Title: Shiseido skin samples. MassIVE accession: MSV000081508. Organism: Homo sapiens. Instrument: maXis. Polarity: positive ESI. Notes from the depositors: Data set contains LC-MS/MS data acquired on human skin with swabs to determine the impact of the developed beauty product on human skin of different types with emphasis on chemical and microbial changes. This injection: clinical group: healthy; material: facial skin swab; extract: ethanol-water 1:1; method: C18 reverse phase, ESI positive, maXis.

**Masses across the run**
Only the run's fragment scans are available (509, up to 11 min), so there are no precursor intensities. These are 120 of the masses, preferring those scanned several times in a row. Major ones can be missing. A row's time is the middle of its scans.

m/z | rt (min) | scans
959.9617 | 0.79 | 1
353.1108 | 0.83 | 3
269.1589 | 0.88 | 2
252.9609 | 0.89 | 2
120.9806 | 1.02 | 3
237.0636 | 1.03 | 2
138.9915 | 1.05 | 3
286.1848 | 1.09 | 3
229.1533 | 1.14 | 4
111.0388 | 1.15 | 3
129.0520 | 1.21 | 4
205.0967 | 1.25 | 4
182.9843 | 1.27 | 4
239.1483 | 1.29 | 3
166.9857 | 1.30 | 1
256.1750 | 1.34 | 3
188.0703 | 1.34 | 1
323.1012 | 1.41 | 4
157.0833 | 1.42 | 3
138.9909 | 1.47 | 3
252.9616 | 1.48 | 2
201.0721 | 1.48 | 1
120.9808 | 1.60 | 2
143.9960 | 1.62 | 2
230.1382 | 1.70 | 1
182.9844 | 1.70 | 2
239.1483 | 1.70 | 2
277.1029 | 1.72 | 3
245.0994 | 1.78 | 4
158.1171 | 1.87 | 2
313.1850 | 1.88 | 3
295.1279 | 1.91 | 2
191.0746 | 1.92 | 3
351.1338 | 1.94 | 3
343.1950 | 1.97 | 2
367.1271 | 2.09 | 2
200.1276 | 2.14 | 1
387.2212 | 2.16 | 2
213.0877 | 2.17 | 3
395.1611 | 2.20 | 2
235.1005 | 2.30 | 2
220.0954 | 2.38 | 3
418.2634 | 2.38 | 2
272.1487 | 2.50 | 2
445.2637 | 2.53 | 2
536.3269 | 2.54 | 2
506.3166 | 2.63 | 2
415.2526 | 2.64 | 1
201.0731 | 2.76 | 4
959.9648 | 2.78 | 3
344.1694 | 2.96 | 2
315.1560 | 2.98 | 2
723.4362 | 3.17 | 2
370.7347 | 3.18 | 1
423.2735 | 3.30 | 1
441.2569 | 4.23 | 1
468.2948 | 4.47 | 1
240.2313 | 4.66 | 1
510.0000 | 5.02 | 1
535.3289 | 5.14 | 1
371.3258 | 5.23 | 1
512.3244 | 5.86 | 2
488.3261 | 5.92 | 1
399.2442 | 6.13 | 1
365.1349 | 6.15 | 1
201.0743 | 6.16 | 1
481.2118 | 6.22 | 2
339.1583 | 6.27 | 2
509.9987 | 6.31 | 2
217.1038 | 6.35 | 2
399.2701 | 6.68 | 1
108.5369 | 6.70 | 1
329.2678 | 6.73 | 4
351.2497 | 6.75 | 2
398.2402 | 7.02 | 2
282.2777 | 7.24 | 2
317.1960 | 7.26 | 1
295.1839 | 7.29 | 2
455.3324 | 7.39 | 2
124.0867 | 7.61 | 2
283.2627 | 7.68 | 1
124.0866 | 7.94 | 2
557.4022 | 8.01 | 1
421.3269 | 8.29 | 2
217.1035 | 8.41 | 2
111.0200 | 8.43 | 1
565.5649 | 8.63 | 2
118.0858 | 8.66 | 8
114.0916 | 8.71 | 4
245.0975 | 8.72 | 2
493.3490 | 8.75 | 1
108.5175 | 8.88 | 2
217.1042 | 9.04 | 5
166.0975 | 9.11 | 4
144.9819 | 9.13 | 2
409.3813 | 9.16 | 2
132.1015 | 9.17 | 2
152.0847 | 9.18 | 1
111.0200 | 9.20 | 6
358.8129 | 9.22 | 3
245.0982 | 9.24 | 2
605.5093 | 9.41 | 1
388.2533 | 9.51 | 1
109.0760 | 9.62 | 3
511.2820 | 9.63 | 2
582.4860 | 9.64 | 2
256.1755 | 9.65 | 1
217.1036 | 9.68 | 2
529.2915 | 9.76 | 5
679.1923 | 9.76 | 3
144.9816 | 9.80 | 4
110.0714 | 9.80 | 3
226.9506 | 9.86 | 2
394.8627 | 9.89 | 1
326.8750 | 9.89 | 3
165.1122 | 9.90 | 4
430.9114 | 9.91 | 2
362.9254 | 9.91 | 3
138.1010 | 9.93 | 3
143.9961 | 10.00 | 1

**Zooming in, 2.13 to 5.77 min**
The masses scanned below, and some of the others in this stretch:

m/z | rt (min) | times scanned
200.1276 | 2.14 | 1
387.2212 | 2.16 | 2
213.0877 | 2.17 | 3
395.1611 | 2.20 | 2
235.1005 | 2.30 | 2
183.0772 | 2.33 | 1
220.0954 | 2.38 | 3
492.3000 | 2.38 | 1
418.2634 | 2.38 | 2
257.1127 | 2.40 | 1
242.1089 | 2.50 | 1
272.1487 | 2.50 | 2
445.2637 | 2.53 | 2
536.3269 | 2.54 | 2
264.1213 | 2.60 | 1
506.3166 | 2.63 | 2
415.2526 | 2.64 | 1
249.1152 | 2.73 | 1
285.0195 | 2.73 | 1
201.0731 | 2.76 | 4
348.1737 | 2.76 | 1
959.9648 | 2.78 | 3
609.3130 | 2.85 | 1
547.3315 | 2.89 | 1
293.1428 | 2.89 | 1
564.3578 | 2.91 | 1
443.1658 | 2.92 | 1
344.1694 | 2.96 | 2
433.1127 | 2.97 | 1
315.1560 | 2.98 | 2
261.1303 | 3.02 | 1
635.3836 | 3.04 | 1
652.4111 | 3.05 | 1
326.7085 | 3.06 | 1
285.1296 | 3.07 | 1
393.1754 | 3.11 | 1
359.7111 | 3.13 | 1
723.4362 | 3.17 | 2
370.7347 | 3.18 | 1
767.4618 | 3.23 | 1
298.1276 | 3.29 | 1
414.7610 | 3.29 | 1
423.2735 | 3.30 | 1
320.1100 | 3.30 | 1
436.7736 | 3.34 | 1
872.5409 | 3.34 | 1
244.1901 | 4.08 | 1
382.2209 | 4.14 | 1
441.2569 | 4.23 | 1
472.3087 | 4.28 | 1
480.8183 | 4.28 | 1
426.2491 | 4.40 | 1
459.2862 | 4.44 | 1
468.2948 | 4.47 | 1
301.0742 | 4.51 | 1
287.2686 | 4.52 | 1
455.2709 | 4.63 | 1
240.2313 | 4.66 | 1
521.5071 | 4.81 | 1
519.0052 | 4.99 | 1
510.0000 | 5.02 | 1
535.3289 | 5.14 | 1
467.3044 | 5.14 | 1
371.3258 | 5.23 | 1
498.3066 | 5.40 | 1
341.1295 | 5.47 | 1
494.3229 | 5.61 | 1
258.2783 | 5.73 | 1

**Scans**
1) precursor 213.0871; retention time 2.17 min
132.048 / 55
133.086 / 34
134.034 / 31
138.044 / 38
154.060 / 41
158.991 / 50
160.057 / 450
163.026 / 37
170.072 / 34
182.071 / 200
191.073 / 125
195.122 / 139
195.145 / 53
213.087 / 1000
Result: No confident match or formula.

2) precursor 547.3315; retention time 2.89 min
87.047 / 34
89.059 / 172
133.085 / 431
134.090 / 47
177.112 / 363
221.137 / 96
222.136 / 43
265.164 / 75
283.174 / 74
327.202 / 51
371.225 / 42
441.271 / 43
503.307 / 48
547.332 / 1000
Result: [M+H]+ of C24H50O13; best candidate, uncertain: dodecaethylene glycol, OCCOCCOCCOCCOCCOCCOCCOCCOCCOCCOCCOCCO. Likely class: Organooxygen compounds.
Annotated peaks:
89.059 = C4H9O2+
133.085 = C6H13O3+
177.112 = C8H17O4+
221.137 = C10H21O5+
265.164 = C12H25O6+
283.174 = C12H27O7+
327.202 = C14H31O8+
371.225 = C16H35O9+
441.271 = C20H41O10+
503.307 = C22H47O12+
547.332 = C24H51O13+ (precursor)
Possible structures for C24H50O13 [M+H]+ (probability):
dodecaethylene glycol, OCCOCCOCCOCCOCCOCCOCCOCCOCCOCCOCCOCCO 70%
something else 30%

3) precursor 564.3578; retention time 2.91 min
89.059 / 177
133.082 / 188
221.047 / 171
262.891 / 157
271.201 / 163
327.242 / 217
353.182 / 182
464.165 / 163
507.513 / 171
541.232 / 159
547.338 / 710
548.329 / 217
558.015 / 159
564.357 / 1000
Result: Appears at about the same time as scan 2, and the two masses fit one molecule, C24H50O13, as [M+H]+ there and [M+NH4]+ here. The ion is then C24H54NO13+.

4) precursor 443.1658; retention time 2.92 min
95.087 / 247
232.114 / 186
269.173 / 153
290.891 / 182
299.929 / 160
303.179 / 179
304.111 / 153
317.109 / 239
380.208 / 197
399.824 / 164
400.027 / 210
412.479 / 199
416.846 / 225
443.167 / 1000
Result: By mass alone: 95.087 C7H11+.

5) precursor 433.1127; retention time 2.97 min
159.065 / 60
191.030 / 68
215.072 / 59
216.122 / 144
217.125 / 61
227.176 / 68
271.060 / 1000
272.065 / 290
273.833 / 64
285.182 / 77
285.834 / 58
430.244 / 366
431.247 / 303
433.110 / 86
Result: The ion is C21H21O10+. Some main peaks are unassigned, so the spectrum may be mixed.

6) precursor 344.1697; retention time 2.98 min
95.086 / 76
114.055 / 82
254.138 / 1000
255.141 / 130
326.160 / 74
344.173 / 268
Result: Formula candidates: C16H26NO7+ 0.72; C14H27NNaO7+ 0.26. The first would be C16H25NO7 as [M+H]+. Under C16H26NO7+: fragment formulas: 326.160 C16H24NO6+, 254.138 C13H20NO4+, 114.055 C5H8NO2+, 95.086 C7H11+.

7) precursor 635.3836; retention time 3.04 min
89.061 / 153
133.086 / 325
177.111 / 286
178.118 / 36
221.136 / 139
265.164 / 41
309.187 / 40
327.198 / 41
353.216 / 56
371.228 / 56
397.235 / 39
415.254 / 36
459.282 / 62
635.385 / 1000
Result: [M+H]+ of C28H58O15; best candidate, uncertain: HO-PEG14-OH, OCCOCCOCCOCCOCCOCCOCCOCCOCCOCCOCCOCCOCCOCCO.
Annotated peaks:
89.061 = C4H9O2+
133.086 = C6H13O3+
177.111 = C8H17O4+
265.164 = C12H25O6+
309.187 = C21H25O2+
327.198 = C21H27O3+
353.216 = C16H33O8+
371.228 = C16H35O9+
415.254 = C18H39O10+
459.282 = C20H43O11+
635.385 = C28H59O15+ (precursor)
Possible structures for C28H58O15 [M+H]+ (probability):
HO-PEG14-OH, OCCOCCOCCOCCOCCOCCOCCOCCOCCOCCOCCOCCOCCOCCO 65%
something else 35%

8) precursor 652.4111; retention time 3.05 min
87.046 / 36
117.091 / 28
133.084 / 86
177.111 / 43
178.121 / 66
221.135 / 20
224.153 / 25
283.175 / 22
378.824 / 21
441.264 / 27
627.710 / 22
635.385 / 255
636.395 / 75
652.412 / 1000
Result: Comes out with scan 7, and together they fit one molecule, C28H58O15, as [M+H]+ there and [M+NH4]+ here. Best structure, with high confidence: HO-PEG14-OH, OCCOCCOCCOCCOCCOCCOCCOCCOCCOCCOCCOCCOCCOCCO (C28H58O15, [M+NH4]+).
Annotated peaks:
87.046 = C4H7O2+
117.091 = C6H13O2+
133.084 = C6H13O3+ (*CCOCCOCCO)
177.111 = C8H17O4+ (*CCOCCOCCOCCO)
221.135 = C17H17+
283.175 = C12H27O7+ (*OCCOCCOCCOCCOCCOCCO)
635.385 = C28H59O15+
652.412 = C28H62NO15+ (precursor)
Possible structures for C28H58O15 [M+NH4]+ (probability):
HO-PEG14-OH, OCCOCCOCCOCCOCCOCCOCCOCCOCCOCCOCCOCCOCCOCCO 92%
something else 8%

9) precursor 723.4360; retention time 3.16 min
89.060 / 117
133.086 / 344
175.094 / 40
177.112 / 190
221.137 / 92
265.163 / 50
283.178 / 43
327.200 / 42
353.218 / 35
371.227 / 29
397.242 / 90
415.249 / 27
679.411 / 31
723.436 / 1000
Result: [M+H]+ of C32H66O17; best candidate, uncertain: HO-PEG16-OH, OCCOCCOCCOCCOCCOCCOCCOCCOCCOCCOCCOCCOCCOCCOCCOCCO.
Annotated peaks:
89.060 = C4H9O2+
133.086 = C6H13O3+
177.112 = C8H17O4+
221.137 = C10H21O5+
265.163 = C12H25O6+
283.178 = C12H27O7+
327.200 = C14H31O8+
353.218 = C16H33O8+
371.227 = C16H35O9+
415.249 = C18H39O10+
679.411 = C30H63O16+
723.436 = C32H67O17+ (precursor)
Possible structures for C32H66O17 [M+H]+ (probability):
HO-PEG16-OH, OCCOCCOCCOCCOCCOCCOCCOCCOCCOCCOCCOCCOCCOCCOCCOCCO 67%
something else 33%

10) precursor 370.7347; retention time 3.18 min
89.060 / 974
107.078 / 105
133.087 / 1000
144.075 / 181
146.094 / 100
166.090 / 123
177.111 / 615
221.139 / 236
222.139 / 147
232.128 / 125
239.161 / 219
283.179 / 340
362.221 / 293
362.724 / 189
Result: By mass alone: 144.075 C5H10N3O2+, 89.060 C4H9O2+.

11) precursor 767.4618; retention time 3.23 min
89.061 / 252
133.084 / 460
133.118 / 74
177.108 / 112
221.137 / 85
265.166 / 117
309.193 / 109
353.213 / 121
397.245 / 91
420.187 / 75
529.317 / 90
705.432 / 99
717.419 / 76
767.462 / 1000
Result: [M+H]+ of C34H70O18, probably HO-PEG17-OH, OCCOCCOCCOCCOCCOCCOCCOCCOCCOCCOCCOCCOCCOCCOCCOCCOCCO.
Annotated peaks:
89.061 = C4H9O2+ (*CCOCCO)
133.084 = C6H13O3+ (*CCOCCOCCO)
221.137 = C10H21O5+ (*CCOCCOCCOCCOCCO)
265.166 = C12H25O6+ (*CCOCCOCCOCCOCCOCCO)
309.193 = C14H29O7+ (*CCOCCOCCOCCOCCOCCOCCO)
397.245 = C18H37O9+ (*CCOCCOCCOCCOCCOCCOCCOCCOCCO)
529.317 = C24H49O12+ (*CCOCCOCCOCCOCCOCCOCCOCCOCCOCCOCCOCCO)
705.432 = C32H65O16+ (*CCOCCOCCOCCOCCOCCOCCOCCOCCOCCOCCOCCOCCOCCOCCOCCO)
767.462 = C34H71O18+ (precursor)
Possible structures for C34H70O18 [M+H]+ (probability):
HO-PEG17-OH, OCCOCCOCCOCCOCCOCCOCCOCCOCCOCCOCCOCCOCCOCCOCCOCCOCCO 83%
something else 17%

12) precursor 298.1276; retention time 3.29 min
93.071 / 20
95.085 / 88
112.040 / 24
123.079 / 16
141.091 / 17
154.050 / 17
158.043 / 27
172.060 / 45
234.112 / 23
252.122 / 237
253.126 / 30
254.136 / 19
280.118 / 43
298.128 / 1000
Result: Best ion formula, uncertain: C14H20NO6+.
Annotated peaks:
93.071 = C7H9+
95.085 = C7H11+
112.040 = C5H6NO2+
123.079 = C8H11O+
141.091 = C8H13O2+
154.050 = C7H8NO3+
158.043 = C6H8NO4+
172.060 = C7H10NO4+
234.112 = C13H16NO3+
252.122 = C13H18NO4+
254.136 = C13H20NO4+
280.118 = C14H18NO5+
298.128 = C14H20NO6+ (precursor)

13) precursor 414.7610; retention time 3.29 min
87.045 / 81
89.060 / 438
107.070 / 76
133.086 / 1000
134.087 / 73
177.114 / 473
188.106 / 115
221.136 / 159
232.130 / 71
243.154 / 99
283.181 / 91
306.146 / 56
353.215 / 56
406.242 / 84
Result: By mass alone: 107.070 C4H11O3+, 89.060 C4H9O2+, 87.045 C4H7O2+.

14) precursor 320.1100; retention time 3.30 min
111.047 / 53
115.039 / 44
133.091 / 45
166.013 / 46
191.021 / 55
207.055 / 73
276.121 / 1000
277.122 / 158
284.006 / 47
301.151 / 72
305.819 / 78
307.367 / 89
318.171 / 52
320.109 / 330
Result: Best ion formula, uncertain: C14H19NNaO6+. A better scan would help confirm this.
Annotated peaks:
115.039 = C5H7O3+
276.121 = C13H19NNaO4+
320.109 = C14H19NNaO6+ (precursor)

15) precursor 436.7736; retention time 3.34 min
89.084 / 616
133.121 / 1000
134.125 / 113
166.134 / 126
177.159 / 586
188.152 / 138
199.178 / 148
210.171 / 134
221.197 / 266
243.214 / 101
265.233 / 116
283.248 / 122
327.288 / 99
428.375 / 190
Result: By mass alone: 133.121 C7H17O2+.

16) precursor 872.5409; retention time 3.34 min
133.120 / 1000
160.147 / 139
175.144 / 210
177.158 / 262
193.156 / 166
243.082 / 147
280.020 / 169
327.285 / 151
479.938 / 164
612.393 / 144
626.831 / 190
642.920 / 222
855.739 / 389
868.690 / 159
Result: Best ion formula, uncertain: C38H82NO20+. A better scan would help confirm this.

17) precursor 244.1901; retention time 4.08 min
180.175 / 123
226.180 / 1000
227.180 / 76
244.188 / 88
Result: The ion is C13H26NO3+. A better scan would help confirm this.
Annotated peaks:
180.175 = C12H22N+
226.180 = C13H24NO2+

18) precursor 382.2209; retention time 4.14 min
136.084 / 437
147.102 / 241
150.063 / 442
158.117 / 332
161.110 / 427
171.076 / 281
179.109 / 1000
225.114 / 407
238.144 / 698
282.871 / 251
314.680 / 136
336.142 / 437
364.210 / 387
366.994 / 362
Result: Best ion formula, uncertain: C20H32NO6+. A better scan would help confirm this.

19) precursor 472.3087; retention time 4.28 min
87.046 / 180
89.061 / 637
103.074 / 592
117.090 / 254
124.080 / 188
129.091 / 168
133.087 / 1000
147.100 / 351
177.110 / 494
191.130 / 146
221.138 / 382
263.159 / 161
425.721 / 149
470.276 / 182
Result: By mass alone: 89.061 C4H9O2+, 87.046 C4H7O2+.

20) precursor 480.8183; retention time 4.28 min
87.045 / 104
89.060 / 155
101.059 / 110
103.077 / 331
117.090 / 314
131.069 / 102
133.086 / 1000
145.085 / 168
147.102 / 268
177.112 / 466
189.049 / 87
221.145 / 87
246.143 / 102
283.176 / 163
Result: By mass alone: 89.060 C4H9O2+, 87.045 C4H7O2+.

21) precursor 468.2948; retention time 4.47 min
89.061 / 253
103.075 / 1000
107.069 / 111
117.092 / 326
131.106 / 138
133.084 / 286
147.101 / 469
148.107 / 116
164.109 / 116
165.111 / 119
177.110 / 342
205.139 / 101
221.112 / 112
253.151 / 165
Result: By mass alone: 107.069 C4H11O3+, 89.061 C4H9O2+.

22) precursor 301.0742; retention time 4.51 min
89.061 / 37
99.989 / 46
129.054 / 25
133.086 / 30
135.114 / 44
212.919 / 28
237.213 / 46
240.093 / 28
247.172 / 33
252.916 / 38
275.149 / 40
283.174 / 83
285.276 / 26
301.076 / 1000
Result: Best ion formula, uncertain: C18H15NaOP+. Another ion of the same compound would help confirm this.

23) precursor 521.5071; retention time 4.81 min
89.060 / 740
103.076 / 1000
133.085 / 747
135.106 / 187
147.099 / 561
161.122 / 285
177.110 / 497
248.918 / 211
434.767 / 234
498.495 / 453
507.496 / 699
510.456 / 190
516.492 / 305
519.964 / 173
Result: By mass alone: 89.060 C4H9O2+.

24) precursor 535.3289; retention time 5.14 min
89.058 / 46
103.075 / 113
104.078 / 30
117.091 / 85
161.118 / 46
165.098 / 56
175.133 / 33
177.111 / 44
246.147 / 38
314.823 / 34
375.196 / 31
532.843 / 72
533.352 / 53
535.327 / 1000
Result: By mass alone: 89.058 C4H9O2+.

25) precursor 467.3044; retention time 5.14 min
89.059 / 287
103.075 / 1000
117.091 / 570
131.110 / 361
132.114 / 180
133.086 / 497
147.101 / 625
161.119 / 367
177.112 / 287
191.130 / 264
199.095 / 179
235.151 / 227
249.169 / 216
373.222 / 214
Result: By mass alone: 132.114 C5H14N3O+, 89.059 C4H9O2+.

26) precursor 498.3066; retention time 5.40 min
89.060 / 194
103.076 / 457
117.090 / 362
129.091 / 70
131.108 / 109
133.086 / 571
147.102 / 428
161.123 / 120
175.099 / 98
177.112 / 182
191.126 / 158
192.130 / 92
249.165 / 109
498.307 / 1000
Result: Best ion formula, uncertain: C21H44N3O10+. A better scan would help confirm this.
Annotated peaks:
89.060 = C4H9O2+
103.076 = C5H11O2+
117.090 = C6H13O2+
129.091 = C7H13O2+
131.108 = C7H15O2+
133.086 = C6H13O3+
147.102 = C7H15O3+
177.112 = C8H17O4+
249.165 = C19H21+
498.307 = C21H44N3O10+ (precursor)
Possible structures for C21H43N3O10 [M+H]+ (probability):
COCCOCCOCCOCCOCCOCCOCCOCCOCCOCCN=[N+]=[N-] 25%
something else 75%

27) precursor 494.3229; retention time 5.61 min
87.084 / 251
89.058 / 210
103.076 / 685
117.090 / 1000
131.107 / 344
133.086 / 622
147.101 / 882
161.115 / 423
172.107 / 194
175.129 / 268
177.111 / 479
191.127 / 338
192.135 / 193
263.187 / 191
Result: Unassigned.

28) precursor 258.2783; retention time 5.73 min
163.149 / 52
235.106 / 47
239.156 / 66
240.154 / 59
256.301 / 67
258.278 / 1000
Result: Best ion formula, uncertain: C16H36NO+. A better scan would help confirm this.

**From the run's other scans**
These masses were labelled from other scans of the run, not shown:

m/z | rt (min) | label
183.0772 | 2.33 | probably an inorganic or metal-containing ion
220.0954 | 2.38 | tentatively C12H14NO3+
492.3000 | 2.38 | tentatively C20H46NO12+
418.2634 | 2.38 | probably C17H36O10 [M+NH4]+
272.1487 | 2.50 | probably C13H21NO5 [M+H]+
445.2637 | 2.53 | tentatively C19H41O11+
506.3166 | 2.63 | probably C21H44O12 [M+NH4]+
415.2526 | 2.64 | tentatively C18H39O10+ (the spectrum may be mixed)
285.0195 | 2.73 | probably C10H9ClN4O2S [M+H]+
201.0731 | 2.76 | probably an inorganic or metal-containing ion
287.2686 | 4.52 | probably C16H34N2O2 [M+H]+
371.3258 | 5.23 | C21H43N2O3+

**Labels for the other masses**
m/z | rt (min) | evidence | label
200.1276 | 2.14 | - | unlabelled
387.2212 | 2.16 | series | likely a PEG-type polymer or detergent, one of a series 44.026 Da apart in neutral mass
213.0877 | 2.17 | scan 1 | unlabelled
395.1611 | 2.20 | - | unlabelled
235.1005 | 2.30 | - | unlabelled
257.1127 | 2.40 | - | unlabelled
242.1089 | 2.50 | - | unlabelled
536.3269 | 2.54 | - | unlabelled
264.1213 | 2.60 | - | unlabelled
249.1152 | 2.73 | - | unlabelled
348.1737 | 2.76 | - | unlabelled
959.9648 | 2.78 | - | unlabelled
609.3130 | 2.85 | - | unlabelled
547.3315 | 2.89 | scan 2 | tentatively dodecaethylene glycol, C24H50O13 [M+H]+, usually a lab contaminant
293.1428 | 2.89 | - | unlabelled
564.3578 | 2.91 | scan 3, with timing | probably [M+NH4]+ of the molecule that gives 547.3315 (tentatively dodecaethylene glycol), usually a lab contaminant
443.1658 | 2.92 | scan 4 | unlabelled
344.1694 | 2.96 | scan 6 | unlabelled
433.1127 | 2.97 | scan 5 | probably C21H21O10+ (the spectrum may be mixed)
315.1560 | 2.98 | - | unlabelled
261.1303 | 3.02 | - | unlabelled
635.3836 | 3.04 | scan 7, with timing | probably [M+H]+ of the molecule that gives 652.4111 (HO-PEG14-OH), usually a lab contaminant
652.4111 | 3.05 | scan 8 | HO-PEG14-OH, C28H58O15 [M+NH4]+, usually a lab contaminant
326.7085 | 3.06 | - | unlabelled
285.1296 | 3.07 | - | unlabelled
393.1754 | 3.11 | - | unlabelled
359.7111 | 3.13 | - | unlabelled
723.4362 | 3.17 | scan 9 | tentatively HO-PEG16-OH, C32H66O17 [M+H]+, usually a lab contaminant
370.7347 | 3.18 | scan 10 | unlabelled
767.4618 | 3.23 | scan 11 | likely HO-PEG17-OH, C34H70O18 [M+H]+, usually a lab contaminant
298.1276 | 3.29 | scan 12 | tentatively C14H20NO6+
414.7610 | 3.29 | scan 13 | unlabelled
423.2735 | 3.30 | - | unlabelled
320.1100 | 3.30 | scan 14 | tentatively C14H19NNaO6+
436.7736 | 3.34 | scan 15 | unlabelled
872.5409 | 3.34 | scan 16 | tentatively C38H82NO20+
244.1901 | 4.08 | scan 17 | probably C13H26NO3+
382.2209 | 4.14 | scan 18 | tentatively C20H32NO6+
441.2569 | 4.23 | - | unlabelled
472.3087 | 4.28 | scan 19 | unlabelled
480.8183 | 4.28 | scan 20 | unlabelled
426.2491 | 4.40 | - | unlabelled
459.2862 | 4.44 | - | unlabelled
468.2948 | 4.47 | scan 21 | unlabelled
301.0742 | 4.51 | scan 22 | tentatively C18H15NaOP+
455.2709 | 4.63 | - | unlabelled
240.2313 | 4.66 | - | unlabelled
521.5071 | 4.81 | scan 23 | unlabelled
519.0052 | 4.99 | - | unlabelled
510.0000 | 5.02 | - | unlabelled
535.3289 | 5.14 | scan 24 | unlabelled
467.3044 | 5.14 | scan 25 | unlabelled
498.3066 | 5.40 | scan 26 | tentatively C21H44N3O10+
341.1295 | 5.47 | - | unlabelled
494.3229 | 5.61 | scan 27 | unlabelled
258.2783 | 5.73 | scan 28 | tentatively C16H36NO+

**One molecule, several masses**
- At 2.89 min, 2 masses probably come from one molecule, tentatively dodecaethylene glycol (C24H50O13), usually a lab contaminant: 547.3315 [M+H]+ and 564.3578 [M+NH4]+.
- At 3.05 min, 2 masses probably come from one molecule, HO-PEG14-OH (C28H58O15), usually a lab contaminant: 652.4111 [M+NH4]+ and 635.3836 [M+H]+.